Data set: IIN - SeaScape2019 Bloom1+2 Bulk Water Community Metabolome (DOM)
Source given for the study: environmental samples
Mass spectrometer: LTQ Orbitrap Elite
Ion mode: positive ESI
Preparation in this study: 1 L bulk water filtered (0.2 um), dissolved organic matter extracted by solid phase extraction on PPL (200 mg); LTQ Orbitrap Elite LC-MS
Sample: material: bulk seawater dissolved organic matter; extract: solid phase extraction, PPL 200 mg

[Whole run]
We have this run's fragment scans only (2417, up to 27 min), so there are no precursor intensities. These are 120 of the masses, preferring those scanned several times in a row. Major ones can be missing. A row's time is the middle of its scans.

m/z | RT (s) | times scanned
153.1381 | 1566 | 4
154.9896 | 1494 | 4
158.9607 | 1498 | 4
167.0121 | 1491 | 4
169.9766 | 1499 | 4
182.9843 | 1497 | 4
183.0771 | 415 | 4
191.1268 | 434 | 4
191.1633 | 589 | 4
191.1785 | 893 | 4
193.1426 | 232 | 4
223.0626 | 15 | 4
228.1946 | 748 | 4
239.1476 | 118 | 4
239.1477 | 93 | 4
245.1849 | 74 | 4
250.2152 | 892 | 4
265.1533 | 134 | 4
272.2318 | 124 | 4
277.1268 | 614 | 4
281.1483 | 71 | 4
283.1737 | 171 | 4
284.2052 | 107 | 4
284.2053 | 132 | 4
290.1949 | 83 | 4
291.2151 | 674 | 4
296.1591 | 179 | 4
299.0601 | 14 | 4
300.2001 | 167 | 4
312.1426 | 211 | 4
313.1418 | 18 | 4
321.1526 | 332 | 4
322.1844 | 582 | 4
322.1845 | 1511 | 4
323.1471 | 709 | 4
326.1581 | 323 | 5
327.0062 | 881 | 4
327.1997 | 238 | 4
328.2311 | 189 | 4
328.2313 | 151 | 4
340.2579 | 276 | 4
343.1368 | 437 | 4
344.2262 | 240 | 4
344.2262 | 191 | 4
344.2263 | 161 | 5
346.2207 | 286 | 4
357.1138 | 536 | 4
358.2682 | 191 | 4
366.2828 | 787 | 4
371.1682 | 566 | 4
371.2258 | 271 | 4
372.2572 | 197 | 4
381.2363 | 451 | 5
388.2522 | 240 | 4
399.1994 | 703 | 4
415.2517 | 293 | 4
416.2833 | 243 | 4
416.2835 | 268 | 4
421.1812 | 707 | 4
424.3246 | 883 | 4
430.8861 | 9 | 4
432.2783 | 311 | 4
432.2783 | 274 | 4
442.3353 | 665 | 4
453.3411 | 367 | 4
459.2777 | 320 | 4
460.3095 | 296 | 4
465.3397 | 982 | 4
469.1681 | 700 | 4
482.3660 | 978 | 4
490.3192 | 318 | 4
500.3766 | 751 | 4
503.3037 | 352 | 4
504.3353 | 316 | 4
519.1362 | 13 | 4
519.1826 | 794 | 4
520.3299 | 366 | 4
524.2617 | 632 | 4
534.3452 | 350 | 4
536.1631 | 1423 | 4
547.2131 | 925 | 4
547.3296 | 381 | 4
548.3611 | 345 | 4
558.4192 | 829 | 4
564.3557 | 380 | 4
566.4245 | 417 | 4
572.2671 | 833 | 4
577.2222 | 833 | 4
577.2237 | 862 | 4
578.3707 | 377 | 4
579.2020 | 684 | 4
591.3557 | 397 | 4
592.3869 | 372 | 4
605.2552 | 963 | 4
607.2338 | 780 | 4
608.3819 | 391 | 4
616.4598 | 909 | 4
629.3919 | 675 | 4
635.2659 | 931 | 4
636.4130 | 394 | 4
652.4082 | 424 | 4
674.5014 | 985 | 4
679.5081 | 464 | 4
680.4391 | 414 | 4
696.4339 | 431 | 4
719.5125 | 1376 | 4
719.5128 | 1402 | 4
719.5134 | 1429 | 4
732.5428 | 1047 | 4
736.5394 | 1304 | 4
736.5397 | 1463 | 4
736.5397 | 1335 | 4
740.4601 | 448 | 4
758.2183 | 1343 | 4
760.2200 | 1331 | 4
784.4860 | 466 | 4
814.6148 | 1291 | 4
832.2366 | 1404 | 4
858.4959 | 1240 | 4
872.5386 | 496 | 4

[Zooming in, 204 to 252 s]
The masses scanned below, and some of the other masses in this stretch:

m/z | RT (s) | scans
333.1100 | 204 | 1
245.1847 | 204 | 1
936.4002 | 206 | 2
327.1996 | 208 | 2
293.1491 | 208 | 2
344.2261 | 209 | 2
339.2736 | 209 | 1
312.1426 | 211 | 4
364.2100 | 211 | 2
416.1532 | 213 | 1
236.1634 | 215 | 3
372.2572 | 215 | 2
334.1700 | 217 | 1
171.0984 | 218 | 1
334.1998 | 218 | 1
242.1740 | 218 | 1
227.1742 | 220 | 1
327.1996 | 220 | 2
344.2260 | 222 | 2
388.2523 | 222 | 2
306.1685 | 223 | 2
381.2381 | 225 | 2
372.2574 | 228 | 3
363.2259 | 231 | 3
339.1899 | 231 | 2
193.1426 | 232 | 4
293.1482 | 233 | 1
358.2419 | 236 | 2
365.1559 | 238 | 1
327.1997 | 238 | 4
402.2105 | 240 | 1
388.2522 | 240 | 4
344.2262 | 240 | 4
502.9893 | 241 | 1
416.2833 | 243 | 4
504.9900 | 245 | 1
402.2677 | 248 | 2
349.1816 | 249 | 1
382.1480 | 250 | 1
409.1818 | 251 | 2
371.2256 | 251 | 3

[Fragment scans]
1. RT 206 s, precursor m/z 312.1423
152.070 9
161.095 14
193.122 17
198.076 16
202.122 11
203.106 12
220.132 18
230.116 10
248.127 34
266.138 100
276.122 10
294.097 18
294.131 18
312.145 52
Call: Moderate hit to 3-Pyrrolidineacetic acid, 2-carboxy-4-[(1Z,3E,5R)-5-carboxy-1-methyl-1,3-hexadien-1-yl]-, (2S,3S,4S)-, O=C(O)C(C)C=CC=C(C)C1CNC(C(=O)O)C1CC(=O)O; C15H21NO6 as [M+H]+. The formula is firmer than the structure. Compound class: Carboxylic acids and derivatives.
Annotated peaks:
- 152.070 = C8H10NO2+
- 161.095 = C11H13O+
- 193.122 = C12H17O2+
- 198.076 = C9H12NO4+
- 202.122 = C13H16NO+
- 203.106 = C13H15O2+
- 220.132 = C13H18NO2+ (loss of C2H4O4)
- 230.116 = C14H16NO2+
- 248.127 = C14H18NO3+ (loss of CH2O2 + H2O)
- 266.138 = C14H20NO4+ (loss of CH2O2)
- 312.145 = C15H22NO6+ (precursor)

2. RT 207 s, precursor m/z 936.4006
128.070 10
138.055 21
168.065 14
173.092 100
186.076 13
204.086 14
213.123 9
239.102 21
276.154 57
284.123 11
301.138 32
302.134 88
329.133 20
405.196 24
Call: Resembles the [M+H]+ spectrum of (NAG)(anNAM)-AemG (CC(=O)NC1C(OC2C3COC(O3)C(NC(C)=O)C2OC(C)C(=O)NC(C)C(=O)NC(CCC(=O)NC(CCCC(N)C(=O)O)C(=O)NCC(=O)O)C(=O)O)OC(CO)C(O)C1O, m/z 908.3731); the precursor differs by +C2H4. (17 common, 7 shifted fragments) Ion C38H62N7O20+, neutral C38H61N7O20. The formula is firmer than the structure.
Annotated peaks:
- 128.070 = C6H10NO2+
- 138.055 = C7H8NO2+
- 168.065 = C8H10NO3+
- 173.092 = C7H13N2O3+
- 186.076 = C8H12NO4+
- 204.086 = C8H14NO5+
- 213.123 = C10H17N2O3+
- 276.154 = C11H22N3O5+
- 284.123 = C12H18N3O5+
- 301.138 = C13H21N2O6+
- 302.134 = C12H20N3O6+
- 329.133 = C14H21N2O7+

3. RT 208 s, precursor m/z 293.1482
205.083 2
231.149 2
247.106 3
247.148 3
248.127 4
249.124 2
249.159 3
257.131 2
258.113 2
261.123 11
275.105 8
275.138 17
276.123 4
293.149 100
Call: Composition C15H21N2O4+; not identified further. (p = 0.99).
Annotated peaks:
- 231.149 = C14H19N2O+ (loss of CH2O3)
- 247.106 = C13H15N2O3+ (loss of C2H6O)
- 248.127 = C14H18NO3+ (loss of CH3NO)
- 249.159 = C14H21N2O2+ (loss of CO2)
- 261.123 = C14H17N2O3+ (loss of CH4O)
- 275.138 = C15H19N2O3+ (loss of H2O)
- 276.123 = C15H18NO4+ (loss of NH3)
- 293.149 = C15H21N2O4+ (precursor)

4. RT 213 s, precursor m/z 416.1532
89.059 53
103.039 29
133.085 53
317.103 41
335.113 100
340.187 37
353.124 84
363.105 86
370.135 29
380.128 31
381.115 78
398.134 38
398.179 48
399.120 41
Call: Composition C18H26NO10+; not identified further.

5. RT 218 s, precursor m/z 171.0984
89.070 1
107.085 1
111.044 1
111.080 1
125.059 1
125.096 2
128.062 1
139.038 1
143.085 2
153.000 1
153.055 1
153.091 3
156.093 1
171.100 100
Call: By mass alone: 125.059 C7H9O2+, 111.044 C6H7O2+.

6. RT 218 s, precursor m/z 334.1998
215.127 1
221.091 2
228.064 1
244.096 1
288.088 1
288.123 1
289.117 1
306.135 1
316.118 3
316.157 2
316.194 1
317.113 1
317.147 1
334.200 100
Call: Ion formula probably C19H28NO4+.

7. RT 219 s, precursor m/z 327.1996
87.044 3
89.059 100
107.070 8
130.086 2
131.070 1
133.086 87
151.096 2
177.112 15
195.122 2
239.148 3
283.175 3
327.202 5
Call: Composition C14H31O8+; not identified further. (p = 1.00).
Annotated peaks:
- 89.059 = C4H9O2+
- 107.070 = C4H11O3+
- 133.086 = C6H13O3+
- 177.112 = C8H17O4+
- 327.202 = C14H31O8+ (precursor)

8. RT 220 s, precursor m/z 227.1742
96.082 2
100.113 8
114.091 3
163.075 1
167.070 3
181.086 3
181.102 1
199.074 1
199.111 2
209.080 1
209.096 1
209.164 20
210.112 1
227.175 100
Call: Likely formula C12H22N2O2 ([M+H]+, ion C12H23N2O2+). A better scan would help confirm this. (p = 0.87).
Annotated peaks:
- 114.091 = C6H12NO+
- 209.164 = C12H21N2O+ (loss of H2O)
- 227.175 = C12H23N2O2+ (precursor)
Chance of each structure for C12H22N2O2 [M+H]+:
- 1,8-diazacyclotetradeca-7,14-diene-7,14-diol, OC1=NCCCCCC(O)=NCCCCC1 (0.38)
- 1,8-diazacyclotetradecane-2,7-dione, O=C1CCCCC(=O)NCCCCCCN1 (0.10)
- 6-(3,4,5,6-tetrahydro-2H-azepin-7-ylamino)hexanoic acid, O=C(O)CCCCCNC1=NCCCCC1 (0.05)
- none of these (0.47)

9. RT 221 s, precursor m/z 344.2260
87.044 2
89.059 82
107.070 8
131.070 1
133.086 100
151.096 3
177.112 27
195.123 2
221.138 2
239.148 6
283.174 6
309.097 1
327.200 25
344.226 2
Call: Best structure, with high confidence: heptaethylene glycol, OCCOCCOCCOCCOCCOCCOCCO (C14H30O8, [M+NH4]+). (p = 0.96). Likely class: Organooxygen compounds.
Annotated peaks:
- 89.059 = C4H9O2+ (*CCOCCO)
- 107.070 = C4H11O3+ (*OCCOCCO)
- 133.086 = C6H13O3+ (*CCOCCOCCO)
- 177.112 = C8H17O4+ (*CCOCCOCCOCCO)
- 239.148 = C10H23O6+ (*OCCOCCOCCOCCOCCO)
- 283.174 = C12H27O7+ (*OCCOCCOCCOCCOCCOCCO)
- 327.200 = C14H31O8+ (loss of NH3)
- 344.226 = C14H34NO8+ (precursor)
Chance of each structure for C14H30O8 [M+NH4]+:
- heptaethylene glycol, OCCOCCOCCOCCOCCOCCOCCO (0.96)
- none of these (0.04)

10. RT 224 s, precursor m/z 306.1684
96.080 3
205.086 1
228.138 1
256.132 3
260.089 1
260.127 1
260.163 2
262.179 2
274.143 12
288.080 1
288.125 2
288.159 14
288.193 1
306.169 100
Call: Likely formula C17H23NO4 ([M+H]+, ion C17H24NO4+). (p = 0.92).
Annotated peaks:
- 96.080 = C6H10N+
- 205.086 = C12H13O3+
- 228.138 = C15H18NO+ (loss of C2H6O3)
- 256.132 = C16H18NO2+
- 260.127 = C15H18NO3+ (loss of C2H6O)
- 260.163 = C16H22NO2+ (loss of CH2O2)
- 262.179 = C16H24NO2+ (loss of CO2)
- 274.143 = C16H20NO3+ (loss of CH4O)
- 288.159 = C17H22NO3+ (loss of H2O)
- 306.169 = C17H24NO4+ (precursor)
Chance of each structure for C17H23NO4 [M+H]+:
- COC1CC=C2CCN3CCCC4(O)COC(=O)C=C4C23C1 (0.21)
- COC1CC=C2CCN3CCCC4(CO)OC(=O)C=C4C23C1 (0.06)
- CCC1=CC2CC3(OC(=O)C=C13)C1CCC(C(OC)OC)N21 (0.04)
- COC(=O)CCC1CC2=CC(=O)OC23CC1N1CCCCC13 (in silico) (0.03)
- none of these (0.66)

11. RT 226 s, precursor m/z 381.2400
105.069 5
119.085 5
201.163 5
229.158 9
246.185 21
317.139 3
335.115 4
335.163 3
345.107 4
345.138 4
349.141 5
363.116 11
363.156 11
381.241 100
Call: By mass alone: 119.085 C9H11+, 105.069 C8H9+.

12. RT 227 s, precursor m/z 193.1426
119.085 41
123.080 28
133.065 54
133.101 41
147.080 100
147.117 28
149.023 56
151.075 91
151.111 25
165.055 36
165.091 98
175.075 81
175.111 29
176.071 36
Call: Ion formula probably C9H21O4+. The call may need more than this one scan.

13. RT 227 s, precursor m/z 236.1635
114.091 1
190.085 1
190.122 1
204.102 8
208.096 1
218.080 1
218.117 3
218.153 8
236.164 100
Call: Likely formula C14H21NO2 ([M+H]+, ion C14H22NO2+).

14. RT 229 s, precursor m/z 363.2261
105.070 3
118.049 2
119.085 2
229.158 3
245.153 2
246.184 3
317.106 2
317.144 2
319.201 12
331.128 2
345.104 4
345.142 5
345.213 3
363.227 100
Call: Ion formula probably C20H31N2O4+. (p = 0.65).
Annotated peaks:
- 105.070 = C8H9+
- 118.049 = C4H8NO3+
- 119.085 = C9H11+
- 229.158 = C16H21O+
- 245.153 = C16H21O2+
- 246.184 = C16H24NO+
- 319.201 = C18H27N2O3+ (loss of C2H4O)
- 363.227 = C20H31N2O4+ (precursor)

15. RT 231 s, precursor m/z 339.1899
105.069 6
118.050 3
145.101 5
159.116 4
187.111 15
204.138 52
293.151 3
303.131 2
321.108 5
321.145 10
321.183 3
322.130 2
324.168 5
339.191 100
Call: Formula candidates: C17H27N2O5+, score 0.94. Top candidate: [M+H]+ of C17H26N2O5. If C17H27N2O5+: assigned product ions: 204.138 C13H18NO+, 187.111 C13H15O+, 159.116 C12H15+, 145.101 C11H13+, 118.050 C4H8NO3+, 105.069 C8H9+.

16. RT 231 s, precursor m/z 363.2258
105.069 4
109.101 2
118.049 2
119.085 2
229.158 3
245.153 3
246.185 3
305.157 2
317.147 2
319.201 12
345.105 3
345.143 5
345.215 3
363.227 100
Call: Ion formula probably C20H31N2O4+. (p = 0.65).
Annotated peaks:
- 105.069 = C8H9+
- 109.101 = C8H13+
- 118.049 = C4H8NO3+
- 119.085 = C9H11+
- 229.158 = C16H21O+
- 245.153 = C16H21O2+
- 246.185 = C16H24NO+
- 319.201 = C18H27N2O3+ (loss of C2H4O)
- 345.215 = C20H29N2O3+ (loss of H2O)
- 363.227 = C20H31N2O4+ (precursor)

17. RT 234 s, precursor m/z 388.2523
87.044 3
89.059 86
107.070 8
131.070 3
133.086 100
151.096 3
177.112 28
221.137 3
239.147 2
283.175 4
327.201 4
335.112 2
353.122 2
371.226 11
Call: [M+NH4]+ of C16H34O9, probably Octaethylene glycol, OCCOCCOCCOCCOCCOCCOCCOCCO. (p = 0.90). Likely class: Organooxygen compounds.
Annotated peaks:
- 89.059 = C4H9O2+ (*CCOCCO)
- 107.070 = C4H11O3+ (*OCCOCCO)
- 133.086 = C6H13O3+ (*CCOCCOCCO)
- 177.112 = C8H17O4+ (*CCOCCOCCOCCO)
- 327.201 = C14H31O8+ (*OCCOCCOCCOCCOCCOCCOCCO)
- 371.226 = C16H35O9+ (loss of NH3)
Chance of each structure for C16H34O9 [M+NH4]+:
- Octaethylene glycol, OCCOCCOCCOCCOCCOCCOCCOCCO (0.90)
- none of these (0.10)

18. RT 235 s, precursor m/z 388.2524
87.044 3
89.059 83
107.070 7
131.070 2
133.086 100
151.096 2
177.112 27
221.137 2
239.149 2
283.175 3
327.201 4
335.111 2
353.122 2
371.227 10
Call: Best structure, with high confidence: Octaethylene glycol, OCCOCCOCCOCCOCCOCCOCCOCCO (C16H34O9, [M+NH4]+). (p = 0.90). Likely class: Organooxygen compounds.
Annotated peaks:
- 89.059 = C4H9O2+ (*CCOCCO)
- 107.070 = C4H11O3+ (*OCCOCCO)
- 133.086 = C6H13O3+ (*CCOCCOCCO)
- 177.112 = C8H17O4+ (*CCOCCOCCOCCO)
- 371.227 = C16H35O9+ (loss of NH3)
Chance of each structure for C16H34O9 [M+NH4]+:
- Octaethylene glycol, OCCOCCOCCOCCOCCOCCOCCOCCO (0.90)
- none of these (0.10)

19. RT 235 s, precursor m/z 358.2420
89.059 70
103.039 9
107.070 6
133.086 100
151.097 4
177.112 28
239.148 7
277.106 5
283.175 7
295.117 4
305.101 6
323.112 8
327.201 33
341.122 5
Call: Likely formula C15H32O8 ([M+NH4]+, ion C15H36NO8+). (p = 0.82). Likely class: Organooxygen compounds.
Annotated peaks:
- 89.059 = C4H9O2+
- 103.039 = C4H7O3+
- 107.070 = C4H11O3+
- 133.086 = C6H13O3+
- 177.112 = C8H17O4+
- 239.148 = C10H23O6+
- 283.175 = C12H27O7+ (loss of C3H9NO)
- 327.201 = C14H31O8+ (loss of CH5N)

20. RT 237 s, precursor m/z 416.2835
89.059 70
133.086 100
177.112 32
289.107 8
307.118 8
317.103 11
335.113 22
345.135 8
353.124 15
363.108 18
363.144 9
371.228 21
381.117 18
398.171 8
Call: Likely formula C18H38O9 ([M+NH4]+, ion C18H42NO9+). (p = 0.94). Likely class: Organooxygen compounds.
Annotated peaks:
- 89.059 = C4H9O2+
- 133.086 = C6H13O3+
- 177.112 = C8H17O4+

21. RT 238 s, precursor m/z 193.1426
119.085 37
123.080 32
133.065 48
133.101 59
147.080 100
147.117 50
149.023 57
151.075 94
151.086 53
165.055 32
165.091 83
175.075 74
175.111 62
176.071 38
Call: Ion formula probably C9H21O4+. The call may need more than this one scan.

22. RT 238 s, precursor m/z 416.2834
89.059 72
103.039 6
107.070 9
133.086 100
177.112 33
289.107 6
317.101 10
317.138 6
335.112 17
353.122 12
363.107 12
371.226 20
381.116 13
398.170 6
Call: Likely formula C18H38O9 ([M+NH4]+, ion C18H42NO9+). (p = 0.94). Likely class: Organooxygen compounds.
Annotated peaks:
- 89.059 = C4H9O2+
- 103.039 = C4H7O3+
- 107.070 = C4H11O3+
- 133.086 = C6H13O3+
- 177.112 = C8H17O4+
- 371.226 = C16H35O9+ (loss of C2H7N)

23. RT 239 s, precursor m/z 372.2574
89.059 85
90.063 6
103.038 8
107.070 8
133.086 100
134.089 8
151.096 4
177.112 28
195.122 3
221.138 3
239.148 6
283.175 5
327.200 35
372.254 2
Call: Likely formula C16H34O8 ([M+NH4]+, ion C16H38NO8+). (p = 0.94). Likely class: Organooxygen compounds.
Annotated peaks:
- 89.059 = C4H9O2+
- 103.038 = C4H7O3+
- 107.070 = C4H11O3+
- 133.086 = C6H13O3+
- 177.112 = C8H17O4+
- 239.148 = C10H23O6+
- 283.175 = C12H27O7+ (loss of C4H11NO)
- 327.200 = C14H31O8+ (loss of C2H7N)
- 372.254 = C16H38NO8+ (precursor)
Chance of each structure for C16H34O8 [M+NH4]+:
- CCOCCOCCOCCOCCOCCOCCOCCO (0.20)
- none of these (0.80)

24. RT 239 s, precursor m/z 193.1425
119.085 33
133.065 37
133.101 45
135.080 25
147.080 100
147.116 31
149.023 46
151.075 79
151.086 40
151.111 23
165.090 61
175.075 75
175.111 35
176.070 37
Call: Ion formula probably C9H21O4+. The call may need more than this one scan.

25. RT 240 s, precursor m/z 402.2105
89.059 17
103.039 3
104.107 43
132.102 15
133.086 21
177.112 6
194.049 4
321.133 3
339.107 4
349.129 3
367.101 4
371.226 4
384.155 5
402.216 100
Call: Formula candidates: C19H32NO8+, score 0.40. By mass alone: 133.086 C6H13O3+, 132.102 C6H14NO2+, 104.107 C5H14NO+, 103.039 C4H7O3+, 89.059 C4H9O2+.

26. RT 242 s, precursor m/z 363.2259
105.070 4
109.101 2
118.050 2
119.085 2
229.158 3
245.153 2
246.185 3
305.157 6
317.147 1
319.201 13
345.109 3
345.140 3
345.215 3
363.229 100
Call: By mass alone: 119.085 C9H11+, 118.050 C4H8NO3+, 109.101 C8H13+, 105.070 C8H9+.

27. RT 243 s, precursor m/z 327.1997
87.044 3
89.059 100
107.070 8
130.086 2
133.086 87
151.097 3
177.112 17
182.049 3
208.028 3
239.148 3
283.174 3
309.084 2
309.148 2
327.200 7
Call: Composition C14H31O8+; not identified further. (p = 1.00).
Annotated peaks:
- 89.059 = C4H9O2+
- 107.070 = C4H11O3+
- 133.086 = C6H13O3+
- 177.112 = C8H17O4+
- 327.200 = C14H31O8+ (precursor)

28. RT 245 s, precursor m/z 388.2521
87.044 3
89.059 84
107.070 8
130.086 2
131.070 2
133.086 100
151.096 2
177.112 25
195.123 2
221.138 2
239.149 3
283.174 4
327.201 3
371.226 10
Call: Best structure, with high confidence: Octaethylene glycol, OCCOCCOCCOCCOCCOCCOCCOCCO (C16H34O9, [M+NH4]+). (p = 0.90). Likely class: Organooxygen compounds.
Annotated peaks:
- 89.059 = C4H9O2+ (*CCOCCO)
- 107.070 = C4H11O3+ (*OCCOCCO)
- 133.086 = C6H13O3+ (*CCOCCOCCO)
- 177.112 = C8H17O4+ (*CCOCCOCCOCCO)
- 371.226 = C16H35O9+ (loss of NH3)
Chance of each structure for C16H34O9 [M+NH4]+:
- Octaethylene glycol, OCCOCCOCCOCCOCCOCCOCCOCCO (0.90)
- none of these (0.10)

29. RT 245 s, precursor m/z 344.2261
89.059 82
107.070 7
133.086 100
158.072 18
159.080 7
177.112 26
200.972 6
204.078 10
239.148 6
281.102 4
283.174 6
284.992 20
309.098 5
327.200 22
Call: Best structure, with high confidence: heptaethylene glycol, OCCOCCOCCOCCOCCOCCOCCO (C14H30O8, [M+NH4]+). (p = 0.91). Likely class: Organooxygen compounds.
Annotated peaks:
- 89.059 = C4H9O2+ (*CCOCCO)
- 107.070 = C4H11O3+ (*OCCOCCO)
- 133.086 = C6H13O3+ (*CCOCCOCCO)
- 158.072 = C11H10O+•
- 159.080 = C11H11O+
- 177.112 = C8H17O4+ (*CCOCCOCCOCCO)
- 239.148 = C10H23O6+ (*OCCOCCOCCOCCOCCO)
- 283.174 = C12H27O7+ (*OCCOCCOCCOCCOCCOCCO)
- 327.200 = C14H31O8+ (loss of NH3)
Chance of each structure for C14H30O8 [M+NH4]+:
- heptaethylene glycol, OCCOCCOCCOCCOCCOCCOCCO (0.91)
- none of these (0.09)

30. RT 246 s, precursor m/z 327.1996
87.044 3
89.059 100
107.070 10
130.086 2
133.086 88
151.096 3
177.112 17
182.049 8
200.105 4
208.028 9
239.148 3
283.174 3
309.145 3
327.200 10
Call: Elutes with scan 29, and the two masses fit one molecule, C14H30O8, as [M+NH4]+ there and [M+H]+ here. So this ion is probably C14H31O8+.
Annotated peaks:
- 89.059 = C4H9O2+
- 107.070 = C4H11O3+
- 133.086 = C6H13O3+
- 177.112 = C8H17O4+
- 327.200 = C14H31O8+ (precursor)

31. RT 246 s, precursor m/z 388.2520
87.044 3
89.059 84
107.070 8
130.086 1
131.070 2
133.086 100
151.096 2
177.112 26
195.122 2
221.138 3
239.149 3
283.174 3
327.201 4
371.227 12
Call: Best structure, with high confidence: Octaethylene glycol, OCCOCCOCCOCCOCCOCCOCCOCCO (C16H34O9, [M+NH4]+). (p = 0.90).
Annotated peaks:
- 89.059 = C4H9O2+ (*CCOCCO)
- 107.070 = C4H11O3+ (*OCCOCCO)
- 133.086 = C6H13O3+ (*CCOCCOCCO)
- 177.112 = C8H17O4+ (*CCOCCOCCOCCO)
- 327.201 = C14H31O8+ (*OCCOCCOCCOCCOCCOCCOCCO)
- 371.227 = C16H35O9+ (loss of NH3)
Chance of each structure for C16H34O9 [M+NH4]+:
- Octaethylene glycol, OCCOCCOCCOCCOCCOCCOCCOCCO (0.90)
- none of these (0.10)

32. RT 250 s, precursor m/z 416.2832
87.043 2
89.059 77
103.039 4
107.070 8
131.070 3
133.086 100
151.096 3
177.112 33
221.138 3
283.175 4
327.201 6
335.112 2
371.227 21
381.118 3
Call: Likely formula C18H38O9 ([M+NH4]+, ion C18H42NO9+). (p = 0.83). Likely class: Organooxygen compounds.
Annotated peaks:
- 89.059 = C4H9O2+
- 103.039 = C4H7O3+
- 107.070 = C4H11O3+
- 133.086 = C6H13O3+
- 177.112 = C8H17O4+
- 327.201 = C14H31O8+ (loss of C4H11NO)
- 371.227 = C16H35O9+ (loss of C2H7N)
Chance of each structure for C18H38O9 [M+NH4]+:
- 3,6,9,12,15,18,21,24-octaoxahexacosan-1-ol, CCOCCOCCOCCOCCOCCOCCOCCOCCO (0.41)
- none of these (0.59)

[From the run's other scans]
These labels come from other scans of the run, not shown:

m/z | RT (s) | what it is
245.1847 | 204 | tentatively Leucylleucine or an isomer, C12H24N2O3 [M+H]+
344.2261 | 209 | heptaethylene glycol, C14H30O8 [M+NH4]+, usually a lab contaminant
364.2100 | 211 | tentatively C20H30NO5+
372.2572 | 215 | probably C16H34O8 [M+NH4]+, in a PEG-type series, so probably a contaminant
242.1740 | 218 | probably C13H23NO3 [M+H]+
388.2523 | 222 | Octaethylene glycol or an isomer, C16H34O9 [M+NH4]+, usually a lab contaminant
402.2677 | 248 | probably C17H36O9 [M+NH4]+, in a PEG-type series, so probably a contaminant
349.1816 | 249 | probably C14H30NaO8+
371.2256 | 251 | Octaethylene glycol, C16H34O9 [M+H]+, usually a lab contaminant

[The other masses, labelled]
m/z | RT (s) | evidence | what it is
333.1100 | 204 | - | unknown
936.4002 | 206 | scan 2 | probably C38H61N7O20 [M+H]+
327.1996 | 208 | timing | probably [M+H]+ of the molecule that gives 344.2261 (heptaethylene glycol), usually a lab contaminant
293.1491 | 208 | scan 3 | C15H21N2O4+
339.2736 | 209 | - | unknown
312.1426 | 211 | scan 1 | tentatively 3-Pyrrolidineacetic acid, 2-carboxy-4-[(1Z,3E,5R)-5-carboxy-1-methyl-1,3-hexadien-1-yl]-, (2S,3S,4S)- or an isomer, C15H21NO6 [M+H]+
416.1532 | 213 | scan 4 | probably C18H26NO10+
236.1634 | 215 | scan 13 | probably C14H21NO2 [M+H]+
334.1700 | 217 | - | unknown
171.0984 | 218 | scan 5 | unknown
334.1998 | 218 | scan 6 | tentatively C19H28NO4+
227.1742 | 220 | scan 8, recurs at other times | probably C12H22N2O2 [M+H]+ (perhaps background, or a peak's tail)
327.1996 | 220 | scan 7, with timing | probably [M+H]+ of the molecule that gives 344.2260 (heptaethylene glycol), usually a lab contaminant
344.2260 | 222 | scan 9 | heptaethylene glycol, C14H30O8 [M+NH4]+, usually a lab contaminant
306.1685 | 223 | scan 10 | probably C17H23NO4 [M+H]+
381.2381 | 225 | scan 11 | unknown
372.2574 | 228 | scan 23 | probably C16H34O8 [M+NH4]+, in a PEG-type series, so probably a contaminant
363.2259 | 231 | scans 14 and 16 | tentatively C20H31N2O4+
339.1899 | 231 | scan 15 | unknown
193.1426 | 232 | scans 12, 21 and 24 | tentatively C9H21O4+
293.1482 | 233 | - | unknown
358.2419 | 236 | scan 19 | probably C15H32O8 [M+NH4]+, in a PEG-type series, so probably a contaminant
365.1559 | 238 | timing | probably [M+K]+ of the molecule that gives 344.2262 (heptaethylene glycol), usually a lab contaminant
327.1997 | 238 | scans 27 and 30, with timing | probably [M+H]+ of the molecule that gives 344.2262 (heptaethylene glycol), usually a lab contaminant
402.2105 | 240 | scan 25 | unknown
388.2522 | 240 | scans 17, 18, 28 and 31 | likely Octaethylene glycol, C16H34O9 [M+NH4]+, usually a lab contaminant
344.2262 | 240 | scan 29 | heptaethylene glycol, C14H30O8 [M+NH4]+, usually a lab contaminant
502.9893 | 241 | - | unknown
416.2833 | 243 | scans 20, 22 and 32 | probably C18H38O9 [M+NH4]+, in a PEG-type series, so probably a contaminant
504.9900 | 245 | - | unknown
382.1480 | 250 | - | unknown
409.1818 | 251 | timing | probably [M+K]+ of the molecule that gives 371.2256 (Octaethylene glycol), usually a lab contaminant

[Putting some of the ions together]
- At 209 s, 2 masses probably come from one molecule, heptaethylene glycol (C14H30O8), usually a lab contaminant: 344.2261 [M+NH4]+ and 327.1996 [M+H]+.
- At 222 s, 2 masses probably come from one molecule, heptaethylene glycol (C14H30O8), usually a lab contaminant: 344.2260 [M+NH4]+ and 327.1996 [M+H]+.
- At 240 s, 3 masses probably come from one molecule, heptaethylene glycol (C14H30O8), usually a lab contaminant: 344.2262 [M+NH4]+, 327.1997 [M+H]+ and 365.1559 [M+K]+.
- At 251 s, 2 masses probably come from one molecule, Octaethylene glycol (C16H34O9), usually a lab contaminant: 371.2256 [M+H]+ and 409.1818 [M+K]+.